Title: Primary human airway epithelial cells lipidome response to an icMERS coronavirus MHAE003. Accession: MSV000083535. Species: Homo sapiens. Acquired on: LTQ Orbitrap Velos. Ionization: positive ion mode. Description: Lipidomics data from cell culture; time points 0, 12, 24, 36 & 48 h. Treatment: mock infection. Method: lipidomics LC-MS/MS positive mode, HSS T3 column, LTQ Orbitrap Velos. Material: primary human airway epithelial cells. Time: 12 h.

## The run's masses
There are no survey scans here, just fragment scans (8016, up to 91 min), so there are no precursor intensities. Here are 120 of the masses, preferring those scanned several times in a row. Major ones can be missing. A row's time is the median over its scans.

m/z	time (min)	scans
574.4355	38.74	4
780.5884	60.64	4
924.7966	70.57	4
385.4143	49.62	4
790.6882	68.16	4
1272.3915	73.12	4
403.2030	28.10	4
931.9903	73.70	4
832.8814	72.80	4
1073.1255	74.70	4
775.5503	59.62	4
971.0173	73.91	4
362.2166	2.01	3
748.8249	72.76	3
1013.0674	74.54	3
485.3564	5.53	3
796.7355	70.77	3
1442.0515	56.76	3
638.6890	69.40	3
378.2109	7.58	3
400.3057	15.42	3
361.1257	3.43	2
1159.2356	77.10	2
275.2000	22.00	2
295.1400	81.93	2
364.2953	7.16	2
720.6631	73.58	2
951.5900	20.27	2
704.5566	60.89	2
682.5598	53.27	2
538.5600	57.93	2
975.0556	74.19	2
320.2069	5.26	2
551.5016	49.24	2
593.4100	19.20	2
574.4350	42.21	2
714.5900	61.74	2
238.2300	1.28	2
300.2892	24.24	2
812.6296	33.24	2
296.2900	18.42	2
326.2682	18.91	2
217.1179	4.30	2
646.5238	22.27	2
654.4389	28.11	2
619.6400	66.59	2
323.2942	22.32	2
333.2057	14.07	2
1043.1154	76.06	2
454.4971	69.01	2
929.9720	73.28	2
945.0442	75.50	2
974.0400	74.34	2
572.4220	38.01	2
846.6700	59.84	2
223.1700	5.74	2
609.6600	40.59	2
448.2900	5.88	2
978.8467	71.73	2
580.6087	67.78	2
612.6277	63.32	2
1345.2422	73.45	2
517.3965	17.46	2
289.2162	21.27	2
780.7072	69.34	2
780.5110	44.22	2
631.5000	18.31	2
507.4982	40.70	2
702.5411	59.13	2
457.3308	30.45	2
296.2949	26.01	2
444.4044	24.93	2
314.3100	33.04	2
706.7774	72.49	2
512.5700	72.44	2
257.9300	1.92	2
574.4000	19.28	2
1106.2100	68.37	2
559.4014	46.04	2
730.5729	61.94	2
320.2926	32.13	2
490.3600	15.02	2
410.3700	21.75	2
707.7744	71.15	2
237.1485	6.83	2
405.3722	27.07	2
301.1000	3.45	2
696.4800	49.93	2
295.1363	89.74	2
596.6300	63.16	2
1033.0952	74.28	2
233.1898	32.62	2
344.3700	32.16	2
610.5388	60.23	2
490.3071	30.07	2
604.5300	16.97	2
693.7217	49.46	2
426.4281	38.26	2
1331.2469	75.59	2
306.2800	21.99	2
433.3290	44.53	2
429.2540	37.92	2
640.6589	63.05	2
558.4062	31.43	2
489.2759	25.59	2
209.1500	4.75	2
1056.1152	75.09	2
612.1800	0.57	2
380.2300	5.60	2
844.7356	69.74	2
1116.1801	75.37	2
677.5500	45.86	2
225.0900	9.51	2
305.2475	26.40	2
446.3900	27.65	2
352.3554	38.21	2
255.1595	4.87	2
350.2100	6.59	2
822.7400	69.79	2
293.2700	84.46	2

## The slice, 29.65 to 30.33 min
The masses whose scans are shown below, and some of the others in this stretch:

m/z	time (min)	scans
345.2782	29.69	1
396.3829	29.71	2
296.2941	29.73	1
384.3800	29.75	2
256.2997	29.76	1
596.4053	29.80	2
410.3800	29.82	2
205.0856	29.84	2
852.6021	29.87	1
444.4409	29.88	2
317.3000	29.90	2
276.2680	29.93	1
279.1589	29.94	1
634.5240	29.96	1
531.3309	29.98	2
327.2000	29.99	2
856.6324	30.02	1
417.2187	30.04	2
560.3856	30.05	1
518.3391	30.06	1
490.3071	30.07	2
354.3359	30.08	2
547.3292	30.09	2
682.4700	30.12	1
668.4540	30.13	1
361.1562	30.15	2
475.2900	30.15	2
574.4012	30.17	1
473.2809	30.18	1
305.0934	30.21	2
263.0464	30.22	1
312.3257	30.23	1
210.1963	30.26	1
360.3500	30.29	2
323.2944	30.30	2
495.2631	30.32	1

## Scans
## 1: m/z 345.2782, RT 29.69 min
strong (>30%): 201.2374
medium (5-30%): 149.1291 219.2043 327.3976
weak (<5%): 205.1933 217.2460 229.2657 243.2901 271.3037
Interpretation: Ion formula C23H37O2+; adduct and structure open. This scan alone may not settle the call. Some main peaks are unassigned, so the spectrum may be mixed.

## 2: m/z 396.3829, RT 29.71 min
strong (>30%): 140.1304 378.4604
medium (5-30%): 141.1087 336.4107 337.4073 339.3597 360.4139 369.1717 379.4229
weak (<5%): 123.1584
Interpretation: Ion formula C25H50NO2+; adduct and structure open. This scan alone may not settle the call.

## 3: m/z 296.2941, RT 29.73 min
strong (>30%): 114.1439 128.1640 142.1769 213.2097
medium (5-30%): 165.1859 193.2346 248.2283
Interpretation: Tentative composition C19H38NO+. This scan alone may not settle the call. Some main peaks are unassigned, so the spectrum may be mixed.

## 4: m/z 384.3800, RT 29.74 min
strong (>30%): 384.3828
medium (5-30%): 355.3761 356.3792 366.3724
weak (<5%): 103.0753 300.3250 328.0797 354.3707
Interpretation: Tentative composition C24H50NO2+.

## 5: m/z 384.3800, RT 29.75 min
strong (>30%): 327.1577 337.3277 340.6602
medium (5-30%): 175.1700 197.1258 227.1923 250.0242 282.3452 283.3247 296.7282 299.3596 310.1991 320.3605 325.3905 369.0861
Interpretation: Tentative composition C24H50NO2+. This scan alone may not settle the call. Some main peaks are unassigned, so the spectrum may be mixed.

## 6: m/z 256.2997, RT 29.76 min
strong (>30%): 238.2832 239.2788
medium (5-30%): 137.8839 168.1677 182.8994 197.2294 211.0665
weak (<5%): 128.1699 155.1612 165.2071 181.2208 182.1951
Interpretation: Tentative composition C17H38N+. Some main peaks are unassigned, so the spectrum may be mixed.

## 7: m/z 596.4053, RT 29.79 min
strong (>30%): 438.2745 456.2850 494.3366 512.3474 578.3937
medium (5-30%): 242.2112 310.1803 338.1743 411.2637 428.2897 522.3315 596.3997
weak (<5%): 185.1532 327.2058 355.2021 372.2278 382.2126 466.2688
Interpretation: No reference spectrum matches. Ranked ion formulas (unconfirmed): C33H59NO6P+ 0.84; C35H54N3O5+ 0.13. Top candidate: [M+H]+ of C33H58NO6P. Assuming C33H59NO6P+: fragment formulas: 578.3937 C33H57NO5P+, 522.3315 C29H49NO5P+, 512.3474 C28H51NO5P+, 494.3366 C28H49NO4P+, 466.2688 C25H41NO5P+, 456.2850 C24H43NO5P+, 438.2745 C24H41NO4P+, 428.2897 C23H43NO4P+, 411.2637 C23H40O4P+, 382.2126 C20H33NO4P+, 355.2021 C19H32O4P+, 338.1743 C14H29NO6P+, 310.1803 C20H24NO2+, 242.2112 C14H28NO2+. Losses from the precursor: H2O to 578.3937.

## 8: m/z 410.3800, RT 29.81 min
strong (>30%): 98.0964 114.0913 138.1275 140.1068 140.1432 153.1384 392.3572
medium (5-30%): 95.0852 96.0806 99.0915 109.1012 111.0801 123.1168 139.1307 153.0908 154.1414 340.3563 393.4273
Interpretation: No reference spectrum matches. Formula: undetermined. Fragments with one fitting formula: 153.1384 C9H17N2+, 140.1432 C9H18N+, 138.1275 C9H16N+, 123.1168 C9H15+, 109.1012 C8H13+, 99.0915 C5H11N2+, 98.0964 C6H12N+, 96.0806 C6H10N+, 95.0852 C7H11+.

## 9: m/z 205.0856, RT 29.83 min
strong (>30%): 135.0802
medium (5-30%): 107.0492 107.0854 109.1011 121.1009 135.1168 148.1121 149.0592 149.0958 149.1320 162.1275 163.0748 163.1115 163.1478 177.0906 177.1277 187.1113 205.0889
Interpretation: Ion formula C12H13O3+; adduct and structure open.
Peaks:
  m/z 107.0492 C7H7O+ (loss of C5H6O2)
  m/z 107.0854 C8H11+ (loss of C4H2O3)
  m/z 121.1009 C9H13+ (loss of C3O3)
  m/z 135.0802 C9H11O+ (loss of C3H2O2)
  m/z 149.0592 C9H9O2+ (loss of C3H4O)
  m/z 149.0958 C10H13O+ (loss of C2O2)
  m/z 163.0748 C10H11O2+ (loss of C2H2O)
  m/z 177.0906 C11H13O2+ (loss of CO)

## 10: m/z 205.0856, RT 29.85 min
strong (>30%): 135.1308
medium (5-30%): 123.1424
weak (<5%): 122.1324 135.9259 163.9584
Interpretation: Ion formula C12H13O3+; adduct and structure open. This scan alone may not settle the call. Some main peaks are unassigned, so the spectrum may be mixed.

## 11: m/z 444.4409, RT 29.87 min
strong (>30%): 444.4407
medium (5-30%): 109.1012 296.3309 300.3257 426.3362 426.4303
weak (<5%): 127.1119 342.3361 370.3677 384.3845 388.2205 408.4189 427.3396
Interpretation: Tentative composition C27H58NO3+.
Peaks:
  m/z 109.1012 C8H13+
  m/z 296.3309 C20H42N+
  m/z 300.3257 C19H42NO+
  m/z 370.3677 C23H48NO2+ (loss of C4H10O)
  m/z 426.4303 C27H56NO2+ (loss of H2O)
  m/z 444.4407 C27H58NO3+ precursor

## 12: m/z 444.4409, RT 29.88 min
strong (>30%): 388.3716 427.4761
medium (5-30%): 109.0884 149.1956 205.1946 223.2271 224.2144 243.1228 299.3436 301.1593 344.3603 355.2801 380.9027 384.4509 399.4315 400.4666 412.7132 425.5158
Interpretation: Tentative composition C27H58NO3+. This scan alone may not settle the call.

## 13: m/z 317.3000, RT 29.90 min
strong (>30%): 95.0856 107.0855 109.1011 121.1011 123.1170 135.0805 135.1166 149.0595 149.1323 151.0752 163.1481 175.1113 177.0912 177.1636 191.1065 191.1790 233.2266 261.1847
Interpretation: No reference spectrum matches. Formula: undetermined. Fragments with one fitting formula: 109.1011 C8H13+, 107.0855 C8H11+, 95.0856 C7H11+.

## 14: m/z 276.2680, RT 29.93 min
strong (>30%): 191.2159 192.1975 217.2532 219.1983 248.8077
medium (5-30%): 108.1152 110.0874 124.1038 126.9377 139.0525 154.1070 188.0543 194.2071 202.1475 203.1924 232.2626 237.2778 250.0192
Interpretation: Tentative composition C19H34N+. Some main peaks are unassigned, so the spectrum may be mixed.

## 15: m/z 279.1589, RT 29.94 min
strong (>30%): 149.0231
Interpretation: Tentatively Dibutyl phthalate, CCCCOC(=O)c1ccccc1C(=O)OCCCC or a related isomer (C16H22O4, [M+H]+). Class: Benzene and substituted derivatives.
Peaks:
  m/z 149.0231 C8H5O3+

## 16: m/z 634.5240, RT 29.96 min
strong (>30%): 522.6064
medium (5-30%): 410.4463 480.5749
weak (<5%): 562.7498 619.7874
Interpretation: Likely inorganic or metal-containing ion. This scan alone may not settle the call.

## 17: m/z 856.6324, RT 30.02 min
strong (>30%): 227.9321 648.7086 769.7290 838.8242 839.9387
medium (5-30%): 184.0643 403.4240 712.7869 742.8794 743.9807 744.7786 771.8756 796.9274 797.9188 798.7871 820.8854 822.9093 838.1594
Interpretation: Tentative composition C44H90NO14+. This scan alone may not settle the call. Some main peaks are unassigned, so the spectrum may be mixed.

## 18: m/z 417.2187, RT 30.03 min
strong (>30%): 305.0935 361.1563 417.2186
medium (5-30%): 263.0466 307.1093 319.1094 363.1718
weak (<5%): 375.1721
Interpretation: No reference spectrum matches. Ranked ion formulas (unconfirmed): C24H34O4P+ 0.13. Losses from the precursor: C4H8 to 361.1563.

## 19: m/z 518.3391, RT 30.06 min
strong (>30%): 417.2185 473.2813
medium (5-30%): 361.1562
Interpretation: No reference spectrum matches. Ranked ion formulas (unconfirmed): C30H49NO4P+ 0.08. Losses from the precursor: C2H7N to 473.2813.

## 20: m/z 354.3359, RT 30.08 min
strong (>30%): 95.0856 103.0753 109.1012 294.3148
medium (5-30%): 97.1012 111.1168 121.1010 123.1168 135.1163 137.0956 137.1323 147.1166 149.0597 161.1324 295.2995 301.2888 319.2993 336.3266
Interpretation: Ion formula C22H44NO2+; adduct and structure open.
Peaks:
  m/z 95.0856 C7H11+
  m/z 97.1012 C7H13+
  m/z 103.0753 C5H11O2+
  m/z 109.1012 C8H13+
  m/z 111.1168 C8H15+
  m/z 121.1010 C9H13+
  m/z 123.1168 C9H15+
  m/z 135.1163 C10H15+
  m/z 137.0956 C9H13O+
  m/z 137.1323 C10H17+
  m/z 147.1166 C11H15+
  m/z 161.1324 C12H17+
  m/z 294.3148 C20H40N+ (loss of C2H4O2)
  m/z 295.2995 C20H39O+ (loss of C2H5NO)
  m/z 301.2888 C22H37+ (loss of 2 H2O + NH3)
  m/z 319.2993 C22H39O+ (loss of H2O + NH3)
  m/z 336.3266 C22H42NO+ (loss of H2O)

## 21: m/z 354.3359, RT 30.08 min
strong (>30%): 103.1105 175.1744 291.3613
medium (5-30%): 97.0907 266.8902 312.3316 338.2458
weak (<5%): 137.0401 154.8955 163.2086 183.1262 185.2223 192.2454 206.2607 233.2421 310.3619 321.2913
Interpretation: Tentative composition C22H44NO2+. Some main peaks are unassigned, so the spectrum may be mixed.

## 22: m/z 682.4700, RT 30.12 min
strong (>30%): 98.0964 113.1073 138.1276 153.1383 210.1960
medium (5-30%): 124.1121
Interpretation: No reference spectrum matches. Formula: undetermined. Fragments with one fitting formula: 153.1383 C9H17N2+, 138.1276 C9H16N+, 124.1121 C8H14N+, 113.1073 C6H13N2+, 98.0964 C6H12N+.

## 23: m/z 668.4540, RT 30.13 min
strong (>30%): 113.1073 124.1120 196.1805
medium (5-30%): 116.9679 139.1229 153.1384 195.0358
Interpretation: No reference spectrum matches. Formula: undetermined. Fragments with one fitting formula: 153.1384 C9H17N2+, 139.1229 C8H15N2+, 124.1120 C8H14N+, 113.1073 C6H13N2+.

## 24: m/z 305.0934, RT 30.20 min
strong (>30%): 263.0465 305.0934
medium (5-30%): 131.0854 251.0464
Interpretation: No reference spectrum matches. Ranked ion formulas (unconfirmed): C16H18O4P+ 0.62; C17H18ClO3+ 0.25. Top candidate: [M+H]+ of C16H17O4P. Assuming C16H18O4P+: fragments: 263.0465 C13H12O4P+, 251.0464 C12H12O4P+, 131.0854 C10H11+. Losses from the precursor: C3H6 to 263.0465.

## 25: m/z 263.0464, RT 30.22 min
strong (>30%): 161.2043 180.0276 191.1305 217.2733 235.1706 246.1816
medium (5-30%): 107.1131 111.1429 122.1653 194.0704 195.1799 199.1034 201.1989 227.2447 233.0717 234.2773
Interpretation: Tentative composition C13H12O4P+. This scan alone may not settle the call.

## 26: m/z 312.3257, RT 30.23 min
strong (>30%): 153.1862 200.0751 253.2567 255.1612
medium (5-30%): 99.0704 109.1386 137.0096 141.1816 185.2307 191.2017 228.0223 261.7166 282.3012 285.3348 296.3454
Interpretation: Tentative composition C20H42NO+. This scan alone may not settle the call. Some main peaks are unassigned, so the spectrum may be mixed.

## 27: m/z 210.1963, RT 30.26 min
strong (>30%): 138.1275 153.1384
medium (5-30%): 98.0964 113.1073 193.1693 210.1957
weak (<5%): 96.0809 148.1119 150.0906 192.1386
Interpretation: Ion C12H24N3+, likely [M+H]+ of C12H23N3; structure open.
Peaks:
  m/z 98.0964 C6H12N+
  m/z 113.1073 C6H13N2+ (loss of C6H11N)
  m/z 138.1275 C9H16N+ (loss of C3H8N2)
  m/z 153.1384 C9H17N2+ (loss of C3H7N)
  m/z 193.1693 C12H21N2+ (loss of NH3)
  m/z 210.1957 C12H24N3+ precursor

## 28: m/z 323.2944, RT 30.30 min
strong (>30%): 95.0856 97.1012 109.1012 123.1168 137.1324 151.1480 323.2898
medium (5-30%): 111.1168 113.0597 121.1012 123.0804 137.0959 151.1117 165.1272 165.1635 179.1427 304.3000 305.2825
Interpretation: Ion C21H39O2+, likely [M+H]+ of C21H38O2; structure open.
Peaks:
  m/z 95.0856 C7H11+
  m/z 97.1012 C7H13+
  m/z 109.1012 C8H13+
  m/z 111.1168 C8H15+
  m/z 113.0597 C6H9O2+
  m/z 121.1012 C9H13+
  m/z 123.0804 C8H11O+
  m/z 123.1168 C9H15+
  m/z 137.0959 C9H13O+
  m/z 137.1324 C10H17+
  m/z 151.1117 C10H15O+
  m/z 151.1480 C11H19+
  m/z 165.1272 C11H17O+
  m/z 165.1635 C12H21+
  m/z 179.1427 C12H19O+
  m/z 305.2825 C21H37O+ (loss of H2O)
Structure candidates for C21H38O2 [M+H]+, most likely first:
  3-Hexadecyl-5-methylfuran-2(5H)-one, CCCCCCCCCCCCCCCCC1=CC(C)OC1=O: 15%
  other: 85%

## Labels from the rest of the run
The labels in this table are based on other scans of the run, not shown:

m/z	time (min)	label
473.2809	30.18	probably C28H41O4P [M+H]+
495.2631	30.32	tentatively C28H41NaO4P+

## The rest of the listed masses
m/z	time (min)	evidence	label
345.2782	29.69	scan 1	probably C23H37O2+ (the spectrum may be mixed)
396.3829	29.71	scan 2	probably C25H50NO2+
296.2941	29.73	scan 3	tentatively C19H38NO+ (the spectrum may be mixed)
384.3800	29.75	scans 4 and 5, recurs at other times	tentatively C24H50NO2+ (perhaps background, or a peak's tail)
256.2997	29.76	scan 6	tentatively C17H38N+ (the spectrum may be mixed)
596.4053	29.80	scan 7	no label
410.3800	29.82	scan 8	no label
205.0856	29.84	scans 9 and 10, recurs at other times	C12H13O3+ (perhaps background, or a peak's tail)
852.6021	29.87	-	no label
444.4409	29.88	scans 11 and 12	tentatively C27H58NO3+
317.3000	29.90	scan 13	no label
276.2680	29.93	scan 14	tentatively C19H34N+ (the spectrum may be mixed)
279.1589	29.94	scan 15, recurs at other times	tentatively Dibutyl phthalate or an isomer, C16H22O4 [M+H]+, usually a lab contaminant (perhaps background, or a peak's tail)
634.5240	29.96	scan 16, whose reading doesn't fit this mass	no label
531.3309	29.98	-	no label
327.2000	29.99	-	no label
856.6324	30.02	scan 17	tentatively C44H90NO14+ (the spectrum may be mixed)
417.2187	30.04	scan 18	no label
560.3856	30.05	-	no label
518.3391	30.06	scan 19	no label
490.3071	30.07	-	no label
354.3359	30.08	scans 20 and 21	C22H44NO2+
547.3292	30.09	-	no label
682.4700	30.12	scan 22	no label
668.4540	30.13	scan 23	no label
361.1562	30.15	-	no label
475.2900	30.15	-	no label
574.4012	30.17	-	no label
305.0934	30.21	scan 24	no label
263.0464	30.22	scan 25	tentatively C13H12O4P+
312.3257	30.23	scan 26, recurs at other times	tentatively C20H42NO+ (the spectrum may be mixed) (perhaps background, or a peak's tail)
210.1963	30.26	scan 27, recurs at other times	probably C12H23N3 [M+H]+ (perhaps background, or a peak's tail)
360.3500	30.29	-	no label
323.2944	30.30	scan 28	probably C21H38O2 [M+H]+